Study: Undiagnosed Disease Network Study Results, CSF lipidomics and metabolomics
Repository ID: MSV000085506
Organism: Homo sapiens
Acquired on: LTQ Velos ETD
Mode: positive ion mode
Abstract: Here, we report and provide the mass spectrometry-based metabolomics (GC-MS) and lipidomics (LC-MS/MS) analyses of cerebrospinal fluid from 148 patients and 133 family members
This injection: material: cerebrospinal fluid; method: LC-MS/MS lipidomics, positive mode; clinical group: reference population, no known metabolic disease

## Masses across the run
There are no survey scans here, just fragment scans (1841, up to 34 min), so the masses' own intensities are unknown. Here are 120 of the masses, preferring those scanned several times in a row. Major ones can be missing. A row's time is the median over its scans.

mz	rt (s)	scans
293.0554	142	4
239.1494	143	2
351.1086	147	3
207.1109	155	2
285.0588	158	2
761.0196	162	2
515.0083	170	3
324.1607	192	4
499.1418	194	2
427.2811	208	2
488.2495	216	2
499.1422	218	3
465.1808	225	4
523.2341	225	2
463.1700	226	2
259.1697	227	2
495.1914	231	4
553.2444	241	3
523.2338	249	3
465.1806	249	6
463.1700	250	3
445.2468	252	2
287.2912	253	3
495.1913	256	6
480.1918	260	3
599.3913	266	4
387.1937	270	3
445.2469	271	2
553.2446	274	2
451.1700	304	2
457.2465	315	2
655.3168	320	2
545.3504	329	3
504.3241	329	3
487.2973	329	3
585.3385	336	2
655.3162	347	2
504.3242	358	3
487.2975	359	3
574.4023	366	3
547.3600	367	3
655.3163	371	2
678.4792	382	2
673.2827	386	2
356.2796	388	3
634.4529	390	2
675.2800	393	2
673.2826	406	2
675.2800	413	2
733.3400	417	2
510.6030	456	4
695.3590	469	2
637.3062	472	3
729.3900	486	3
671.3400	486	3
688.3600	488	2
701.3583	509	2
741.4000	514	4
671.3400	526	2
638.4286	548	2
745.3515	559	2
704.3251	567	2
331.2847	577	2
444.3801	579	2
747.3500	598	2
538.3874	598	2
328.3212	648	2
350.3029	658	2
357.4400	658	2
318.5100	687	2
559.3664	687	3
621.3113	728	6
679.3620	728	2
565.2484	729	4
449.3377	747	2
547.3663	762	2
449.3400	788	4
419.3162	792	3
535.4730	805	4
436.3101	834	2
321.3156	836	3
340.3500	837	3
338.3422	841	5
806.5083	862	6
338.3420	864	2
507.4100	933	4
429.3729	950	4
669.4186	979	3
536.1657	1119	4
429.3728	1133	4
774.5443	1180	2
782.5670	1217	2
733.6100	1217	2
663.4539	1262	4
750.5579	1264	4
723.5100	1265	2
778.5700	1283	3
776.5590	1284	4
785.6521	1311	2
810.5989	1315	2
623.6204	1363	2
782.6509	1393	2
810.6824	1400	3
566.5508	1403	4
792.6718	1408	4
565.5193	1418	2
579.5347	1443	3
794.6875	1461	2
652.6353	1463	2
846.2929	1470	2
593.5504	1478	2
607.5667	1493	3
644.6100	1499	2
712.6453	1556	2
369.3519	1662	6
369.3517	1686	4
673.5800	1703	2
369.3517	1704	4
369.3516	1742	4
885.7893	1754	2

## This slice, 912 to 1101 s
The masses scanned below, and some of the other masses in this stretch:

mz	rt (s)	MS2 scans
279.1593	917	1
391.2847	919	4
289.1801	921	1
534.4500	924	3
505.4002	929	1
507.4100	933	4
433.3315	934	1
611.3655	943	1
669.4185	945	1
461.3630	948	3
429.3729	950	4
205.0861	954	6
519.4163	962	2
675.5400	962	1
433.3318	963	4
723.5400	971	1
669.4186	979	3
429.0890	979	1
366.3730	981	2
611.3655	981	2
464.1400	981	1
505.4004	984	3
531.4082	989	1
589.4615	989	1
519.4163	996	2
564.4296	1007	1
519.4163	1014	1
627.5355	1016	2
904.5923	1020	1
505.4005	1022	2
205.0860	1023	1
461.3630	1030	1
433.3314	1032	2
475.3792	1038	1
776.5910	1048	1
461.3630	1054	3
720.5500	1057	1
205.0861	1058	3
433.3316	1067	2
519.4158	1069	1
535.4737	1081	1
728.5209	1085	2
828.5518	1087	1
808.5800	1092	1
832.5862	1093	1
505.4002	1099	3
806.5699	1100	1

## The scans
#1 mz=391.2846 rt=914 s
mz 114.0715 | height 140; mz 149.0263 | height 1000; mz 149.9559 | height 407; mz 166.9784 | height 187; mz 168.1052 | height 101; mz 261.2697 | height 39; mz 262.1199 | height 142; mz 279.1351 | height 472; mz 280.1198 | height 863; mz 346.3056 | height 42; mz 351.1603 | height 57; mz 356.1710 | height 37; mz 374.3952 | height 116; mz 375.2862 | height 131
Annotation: Ion formula probably C24H39O4+. Some main peaks are unassigned, so the spectrum may be mixed.

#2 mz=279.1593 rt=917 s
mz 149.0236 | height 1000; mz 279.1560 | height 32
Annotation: Ion C16H23O4+, likely [M+H]+ of C16H22O4; structure open. Estimated probability 0.80. Likely class: Benzene and substituted derivatives.
Assigned peaks:
- 149.0236: C8H5O3+ (loss of C8H18O)

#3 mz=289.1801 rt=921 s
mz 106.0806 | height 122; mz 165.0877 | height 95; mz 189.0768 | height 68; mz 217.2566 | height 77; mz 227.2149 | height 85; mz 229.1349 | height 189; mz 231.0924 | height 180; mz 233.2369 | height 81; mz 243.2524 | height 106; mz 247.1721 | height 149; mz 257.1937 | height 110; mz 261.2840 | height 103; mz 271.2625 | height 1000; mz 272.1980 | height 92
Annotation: Ion formula probably C18H25O3+. A better scan would help confirm this. Some main peaks are unassigned, so the spectrum may be mixed.

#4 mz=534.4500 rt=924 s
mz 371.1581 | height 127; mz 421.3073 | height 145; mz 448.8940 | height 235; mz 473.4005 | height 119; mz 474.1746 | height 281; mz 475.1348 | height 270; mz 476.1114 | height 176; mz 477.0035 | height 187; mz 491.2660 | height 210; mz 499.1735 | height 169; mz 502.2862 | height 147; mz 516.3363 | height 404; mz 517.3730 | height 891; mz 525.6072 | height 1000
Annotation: Ion formula probably C33H60NO4+. A better scan would help confirm this. Some main peaks are unassigned, so the spectrum may be mixed.

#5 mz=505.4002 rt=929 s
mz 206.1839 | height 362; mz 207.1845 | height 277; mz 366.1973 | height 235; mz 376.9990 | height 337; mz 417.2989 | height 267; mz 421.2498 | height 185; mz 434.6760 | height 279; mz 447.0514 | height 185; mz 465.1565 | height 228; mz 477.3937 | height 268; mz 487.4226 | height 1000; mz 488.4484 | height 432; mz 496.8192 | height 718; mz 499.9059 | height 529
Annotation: Ion formula probably C30H53N2O4+. A better scan would help confirm this. Some main peaks are unassigned, so the spectrum may be mixed.

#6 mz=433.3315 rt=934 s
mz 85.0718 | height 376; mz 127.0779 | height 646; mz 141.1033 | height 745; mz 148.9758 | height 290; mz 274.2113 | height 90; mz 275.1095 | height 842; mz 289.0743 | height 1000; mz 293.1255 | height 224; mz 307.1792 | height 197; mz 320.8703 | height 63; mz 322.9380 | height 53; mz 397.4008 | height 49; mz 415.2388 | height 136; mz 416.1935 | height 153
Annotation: Ion formula probably C27H45O4+. A better scan would help confirm this. Some main peaks are unassigned, so the spectrum may be mixed.

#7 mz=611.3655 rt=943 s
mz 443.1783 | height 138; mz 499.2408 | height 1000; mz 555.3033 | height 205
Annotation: Ion formula probably C40H52O3P+. Estimated probability 0.66. Likely class: Benzene and substituted derivatives.
Assigned peaks:
- 443.1783: C28H28O3P+ (loss of C12H24)
- 499.2408: C32H36O3P+ (loss of C8H16)
- 555.3033: C36H44O3P+ (loss of C4H8)
Possible structures for C40H51O3P [M+H]+ (probability):
- CC(C)(C)c1ccc(OP(Oc2ccc(-c3ccccc3)cc2)Oc2ccc(C(C)(C)C)cc2C(C)(C)C)c(C(C)(C)C)c1 (in silico): 0.10
- not listed: 0.90

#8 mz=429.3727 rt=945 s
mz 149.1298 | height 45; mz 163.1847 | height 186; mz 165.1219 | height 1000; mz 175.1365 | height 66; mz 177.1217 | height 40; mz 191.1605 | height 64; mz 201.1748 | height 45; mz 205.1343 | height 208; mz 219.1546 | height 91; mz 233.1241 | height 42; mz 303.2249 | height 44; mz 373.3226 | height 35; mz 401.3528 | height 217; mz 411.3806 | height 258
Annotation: Ion formula probably C29H49O2+. A better scan would help confirm this. Some main peaks are unassigned, so the spectrum may be mixed.

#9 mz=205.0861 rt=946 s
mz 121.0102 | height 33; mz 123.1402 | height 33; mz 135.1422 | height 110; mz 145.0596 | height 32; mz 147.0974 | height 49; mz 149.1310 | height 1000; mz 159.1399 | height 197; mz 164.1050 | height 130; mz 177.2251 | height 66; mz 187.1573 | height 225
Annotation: Ion formula probably C12H13O3+. A better scan would help confirm this. Some main peaks are unassigned, so the spectrum may be mixed.

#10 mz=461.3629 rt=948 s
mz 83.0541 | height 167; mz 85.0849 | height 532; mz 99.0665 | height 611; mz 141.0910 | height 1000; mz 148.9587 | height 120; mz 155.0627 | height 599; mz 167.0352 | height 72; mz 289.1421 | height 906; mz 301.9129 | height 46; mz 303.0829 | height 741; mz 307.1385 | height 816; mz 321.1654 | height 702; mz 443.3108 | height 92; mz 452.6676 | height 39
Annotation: Ion formula probably C29H49O4+. Some main peaks are unassigned, so the spectrum may be mixed.

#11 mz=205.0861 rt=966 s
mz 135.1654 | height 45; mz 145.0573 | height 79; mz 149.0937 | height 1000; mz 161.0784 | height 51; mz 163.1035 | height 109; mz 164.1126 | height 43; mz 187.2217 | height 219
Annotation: Ion formula probably C12H13O3+. A better scan would help confirm this. Some main peaks are unassigned, so the spectrum may be mixed.

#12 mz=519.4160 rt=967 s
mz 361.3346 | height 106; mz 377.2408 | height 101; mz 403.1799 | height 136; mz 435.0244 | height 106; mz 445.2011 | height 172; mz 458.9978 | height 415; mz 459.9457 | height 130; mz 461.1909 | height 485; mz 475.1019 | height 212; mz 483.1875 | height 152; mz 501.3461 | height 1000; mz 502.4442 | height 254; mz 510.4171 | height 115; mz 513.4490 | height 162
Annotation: Ion formula probably C31H55N2O4+. A better scan would help confirm this. Some main peaks are unassigned, so the spectrum may be mixed.

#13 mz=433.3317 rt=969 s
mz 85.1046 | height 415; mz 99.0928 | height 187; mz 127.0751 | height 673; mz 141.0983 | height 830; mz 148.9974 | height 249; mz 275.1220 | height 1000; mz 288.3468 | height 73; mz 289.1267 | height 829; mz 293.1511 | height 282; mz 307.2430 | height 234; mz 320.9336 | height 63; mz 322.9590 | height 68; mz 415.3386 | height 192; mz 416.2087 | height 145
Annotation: Ion formula probably C27H45O4+. A better scan would help confirm this. Some main peaks are unassigned, so the spectrum may be mixed.

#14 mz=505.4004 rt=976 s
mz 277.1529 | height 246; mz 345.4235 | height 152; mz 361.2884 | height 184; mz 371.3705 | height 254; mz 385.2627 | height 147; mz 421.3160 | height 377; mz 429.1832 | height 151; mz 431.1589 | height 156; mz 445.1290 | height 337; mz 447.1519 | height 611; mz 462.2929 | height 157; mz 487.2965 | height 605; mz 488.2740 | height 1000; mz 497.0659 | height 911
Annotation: Ion formula probably C30H53N2O4+. A better scan would help confirm this. Some main peaks are unassigned, so the spectrum may be mixed.

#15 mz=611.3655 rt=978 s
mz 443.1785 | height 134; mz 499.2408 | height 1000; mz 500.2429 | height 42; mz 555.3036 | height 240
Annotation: Ion formula probably C40H52O3P+. Estimated probability 0.66. Likely class: Benzene and substituted derivatives.
Assigned peaks:
- 443.1785: C28H28O3P+ (loss of C12H24)
- 499.2408: C32H36O3P+ (loss of C8H16)
- 555.3036: C36H44O3P+ (loss of C4H8)
Possible structures for C40H51O3P [M+H]+ (probability):
- CC(C)(C)c1ccc(OP(Oc2ccc(-c3ccccc3)cc2)Oc2ccc(C(C)(C)C)cc2C(C)(C)C)c(C(C)(C)C)c1 (in silico): 0.10
- not listed: 0.90

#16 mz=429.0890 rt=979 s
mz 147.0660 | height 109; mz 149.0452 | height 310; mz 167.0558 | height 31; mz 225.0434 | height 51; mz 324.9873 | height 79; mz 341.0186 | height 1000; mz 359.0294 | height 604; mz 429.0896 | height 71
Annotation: Likely siloxane background ion. Estimated probability 0.95.

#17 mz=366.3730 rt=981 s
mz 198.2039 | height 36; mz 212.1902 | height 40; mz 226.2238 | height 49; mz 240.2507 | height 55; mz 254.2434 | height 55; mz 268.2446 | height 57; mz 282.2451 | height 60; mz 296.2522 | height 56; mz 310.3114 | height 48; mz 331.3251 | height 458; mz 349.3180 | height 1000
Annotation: Ion formula probably C24H48NO+. A better scan would help confirm this. Some main peaks are unassigned, so the spectrum may be mixed.

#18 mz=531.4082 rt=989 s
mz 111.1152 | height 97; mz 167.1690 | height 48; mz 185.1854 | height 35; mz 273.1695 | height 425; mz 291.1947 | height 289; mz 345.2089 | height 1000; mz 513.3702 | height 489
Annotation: Ion formula probably C30H59O5S+. A better scan would help confirm this. Estimated probability 0.79.
Assigned peaks:
- 273.1695: C14H25O5+
- 291.1947: C18H27O3+
- 345.2089: C18H33O4S+ (loss of C12H26O)

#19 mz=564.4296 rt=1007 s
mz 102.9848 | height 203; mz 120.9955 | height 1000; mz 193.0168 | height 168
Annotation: Ion C30H62NO6S+, likely [M+NH4]+ of C30H58O6S; structure open. Estimated probability 0.83.
Assigned peaks:
- 102.9848: C3H3O2S+
- 120.9955: C3H5O3S+
- 193.0168: C6H9O5S+
Possible structures for C30H58O6S [M+NH4]+ (probability):
- Propanoic acid, 3,3'-sulfonylbis-, didodecyl ester, CCCCCCCCCCCCOC(=O)CCS(=O)(=O)CCC(=O)OCCCCCCCCCCCC: 0.46
- not listed: 0.54

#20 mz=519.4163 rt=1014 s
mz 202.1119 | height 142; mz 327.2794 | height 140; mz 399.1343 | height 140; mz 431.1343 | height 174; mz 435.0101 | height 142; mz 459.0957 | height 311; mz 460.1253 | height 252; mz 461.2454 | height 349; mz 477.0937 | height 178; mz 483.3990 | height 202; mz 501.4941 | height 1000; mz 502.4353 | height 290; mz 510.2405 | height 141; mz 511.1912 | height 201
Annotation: Ion formula probably C31H55N2O4+. A better scan would help confirm this. Some main peaks are unassigned, so the spectrum may be mixed.

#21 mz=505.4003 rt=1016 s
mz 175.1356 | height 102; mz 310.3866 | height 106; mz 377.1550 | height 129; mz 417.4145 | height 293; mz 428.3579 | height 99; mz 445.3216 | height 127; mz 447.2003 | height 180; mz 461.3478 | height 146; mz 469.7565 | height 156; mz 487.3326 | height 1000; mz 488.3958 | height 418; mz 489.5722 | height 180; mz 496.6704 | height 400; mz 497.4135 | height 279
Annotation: Ion formula probably C30H53N2O4+. A better scan would help confirm this.

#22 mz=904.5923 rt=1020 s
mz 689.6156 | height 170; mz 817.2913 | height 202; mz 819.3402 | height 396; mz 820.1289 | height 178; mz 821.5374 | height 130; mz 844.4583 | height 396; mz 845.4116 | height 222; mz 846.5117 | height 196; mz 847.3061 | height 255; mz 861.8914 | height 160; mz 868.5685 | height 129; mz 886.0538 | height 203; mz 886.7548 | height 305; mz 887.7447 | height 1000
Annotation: Ion formula probably C47H87NO13P+. Some main peaks are unassigned, so the spectrum may be mixed.

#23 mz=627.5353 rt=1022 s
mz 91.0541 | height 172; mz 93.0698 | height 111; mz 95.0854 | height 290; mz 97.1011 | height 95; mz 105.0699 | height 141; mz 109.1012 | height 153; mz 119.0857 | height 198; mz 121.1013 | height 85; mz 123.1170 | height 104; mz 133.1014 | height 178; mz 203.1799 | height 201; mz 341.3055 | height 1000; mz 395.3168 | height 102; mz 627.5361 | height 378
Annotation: Ion formula probably C41H71O4+.
Assigned peaks:
- 91.0541: C7H7+
- 93.0698: C7H9+
- 95.0854: C7H11+
- 97.1011: C7H13+
- 105.0699: C8H9+
- 109.1012: C8H13+
- 119.0857: C9H11+
- 121.1013: C9H13+
- 123.1170: C9H15+
- 133.1014: C10H13+
- 203.1799: C15H23+
- 341.3055: C21H41O3+
- 395.3168: C24H43O4+
- 627.5361: C41H71O4+ precursor

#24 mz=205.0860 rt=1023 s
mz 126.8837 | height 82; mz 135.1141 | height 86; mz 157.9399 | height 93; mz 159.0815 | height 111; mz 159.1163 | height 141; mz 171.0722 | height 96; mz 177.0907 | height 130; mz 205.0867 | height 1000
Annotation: Ion formula probably C12H13O3+.

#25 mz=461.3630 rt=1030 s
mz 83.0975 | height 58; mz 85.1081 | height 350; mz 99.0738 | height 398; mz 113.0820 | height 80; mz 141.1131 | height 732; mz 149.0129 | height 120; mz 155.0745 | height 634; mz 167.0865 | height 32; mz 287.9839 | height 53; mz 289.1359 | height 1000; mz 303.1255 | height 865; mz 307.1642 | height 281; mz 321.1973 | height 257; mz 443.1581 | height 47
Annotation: Ion formula probably C29H49O4+. A better scan would help confirm this. Some main peaks are unassigned, so the spectrum may be mixed.

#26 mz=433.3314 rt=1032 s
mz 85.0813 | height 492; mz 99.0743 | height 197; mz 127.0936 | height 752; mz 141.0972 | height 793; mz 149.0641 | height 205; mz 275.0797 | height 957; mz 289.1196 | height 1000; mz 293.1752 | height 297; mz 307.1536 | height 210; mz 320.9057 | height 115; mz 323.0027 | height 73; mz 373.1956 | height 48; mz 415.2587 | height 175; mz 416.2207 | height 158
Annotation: Ion formula probably C27H45O4+. A better scan would help confirm this. Some main peaks are unassigned, so the spectrum may be mixed.

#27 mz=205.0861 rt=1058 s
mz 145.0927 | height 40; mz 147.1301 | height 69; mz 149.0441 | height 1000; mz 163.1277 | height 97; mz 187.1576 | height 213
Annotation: Ion formula probably C12H13O3+. A better scan would help confirm this. Some main peaks are unassigned, so the spectrum may be mixed.

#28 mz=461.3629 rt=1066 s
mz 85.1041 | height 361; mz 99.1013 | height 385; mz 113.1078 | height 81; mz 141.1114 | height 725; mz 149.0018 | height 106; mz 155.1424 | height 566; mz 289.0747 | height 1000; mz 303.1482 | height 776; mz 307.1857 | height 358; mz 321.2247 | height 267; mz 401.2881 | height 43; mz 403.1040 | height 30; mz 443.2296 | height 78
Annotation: The ion is C29H49O4+. A better scan would help confirm this. Some main peaks are unassigned, so the spectrum may be mixed.

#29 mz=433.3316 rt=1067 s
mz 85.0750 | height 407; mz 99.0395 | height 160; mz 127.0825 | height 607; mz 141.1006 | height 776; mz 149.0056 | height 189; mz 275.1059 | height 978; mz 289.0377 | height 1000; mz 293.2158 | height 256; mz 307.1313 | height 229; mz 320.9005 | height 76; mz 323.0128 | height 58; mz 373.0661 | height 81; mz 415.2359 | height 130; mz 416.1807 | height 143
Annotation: Ion formula probably C27H45O4+. A better scan would help confirm this. Some main peaks are unassigned, so the spectrum may be mixed.

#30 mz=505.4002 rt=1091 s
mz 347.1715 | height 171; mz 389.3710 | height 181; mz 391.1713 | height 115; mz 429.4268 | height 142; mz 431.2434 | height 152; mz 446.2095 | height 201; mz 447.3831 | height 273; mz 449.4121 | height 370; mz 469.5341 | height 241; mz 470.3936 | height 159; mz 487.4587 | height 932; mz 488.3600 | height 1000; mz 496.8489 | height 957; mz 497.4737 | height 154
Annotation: Ion formula probably C30H53N2O4+.

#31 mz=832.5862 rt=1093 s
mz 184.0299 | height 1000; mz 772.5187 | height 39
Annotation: The ion is C48H83NO8P+. A better scan would help confirm this.

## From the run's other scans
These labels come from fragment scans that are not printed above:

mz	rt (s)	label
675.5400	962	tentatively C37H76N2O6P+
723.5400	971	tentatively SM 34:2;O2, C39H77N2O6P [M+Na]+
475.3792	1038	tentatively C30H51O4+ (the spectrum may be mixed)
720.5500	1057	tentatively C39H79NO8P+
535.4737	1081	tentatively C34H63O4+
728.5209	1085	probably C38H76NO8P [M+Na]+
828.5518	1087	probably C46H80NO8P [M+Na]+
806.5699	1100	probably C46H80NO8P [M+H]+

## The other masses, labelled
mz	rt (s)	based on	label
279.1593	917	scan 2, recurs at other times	probably C16H22O4 [M+H]+ (perhaps background, or a peak's tail)
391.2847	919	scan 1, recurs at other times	tentatively C24H39O4+ (the spectrum may be mixed) (perhaps background, or a peak's tail)
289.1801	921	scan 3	tentatively C18H25O3+ (the spectrum may be mixed)
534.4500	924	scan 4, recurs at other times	tentatively C33H60NO4+ (the spectrum may be mixed) (perhaps background, or a peak's tail)
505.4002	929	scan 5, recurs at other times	tentatively C30H53N2O4+ (the spectrum may be mixed) (perhaps background, or a peak's tail)
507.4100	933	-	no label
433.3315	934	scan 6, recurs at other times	tentatively C27H45O4+ (the spectrum may be mixed) (perhaps background, or a peak's tail)
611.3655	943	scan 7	tentatively C40H52O3P+
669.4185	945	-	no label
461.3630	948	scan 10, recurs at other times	tentatively C29H49O4+ (the spectrum may be mixed) (perhaps background, or a peak's tail)
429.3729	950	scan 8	tentatively C29H49O2+ (the spectrum may be mixed)
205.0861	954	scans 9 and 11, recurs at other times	tentatively C12H13O3+ (the spectrum may be mixed) (perhaps background, or a peak's tail)
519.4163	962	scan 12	tentatively C31H55N2O4+ (the spectrum may be mixed)
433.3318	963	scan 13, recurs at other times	tentatively C27H45O4+ (the spectrum may be mixed) (perhaps background, or a peak's tail)
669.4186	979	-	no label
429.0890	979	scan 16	probably a siloxane background ion
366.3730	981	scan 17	tentatively C24H48NO+ (the spectrum may be mixed)
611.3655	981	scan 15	tentatively C40H52O3P+
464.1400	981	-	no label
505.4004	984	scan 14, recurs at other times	tentatively C30H53N2O4+ (the spectrum may be mixed) (perhaps background, or a peak's tail)
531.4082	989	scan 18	tentatively C30H59O5S+
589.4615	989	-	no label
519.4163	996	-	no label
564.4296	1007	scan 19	probably C30H58O6S [M+NH4]+
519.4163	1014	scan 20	tentatively C31H55N2O4+ (the spectrum may be mixed)
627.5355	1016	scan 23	tentatively C41H71O4+
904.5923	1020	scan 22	tentatively C47H87NO13P+ (the spectrum may be mixed)
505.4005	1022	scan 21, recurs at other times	tentatively C30H53N2O4+ (perhaps background, or a peak's tail)
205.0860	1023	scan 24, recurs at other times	tentatively C12H13O3+ (perhaps background, or a peak's tail)
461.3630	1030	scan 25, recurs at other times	tentatively C29H49O4+ (the spectrum may be mixed) (perhaps background, or a peak's tail)
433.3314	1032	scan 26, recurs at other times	tentatively C27H45O4+ (the spectrum may be mixed) (perhaps background, or a peak's tail)
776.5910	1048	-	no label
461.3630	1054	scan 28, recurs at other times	probably C29H49O4+ (the spectrum may be mixed) (perhaps background, or a peak's tail)
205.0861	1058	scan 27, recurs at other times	tentatively C12H13O3+ (the spectrum may be mixed) (perhaps background, or a peak's tail)
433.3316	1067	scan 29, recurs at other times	tentatively C27H45O4+ (the spectrum may be mixed) (perhaps background, or a peak's tail)
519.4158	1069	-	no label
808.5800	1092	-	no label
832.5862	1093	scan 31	probably C48H83NO8P+
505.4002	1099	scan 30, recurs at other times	tentatively C30H53N2O4+ (perhaps background, or a peak's tail)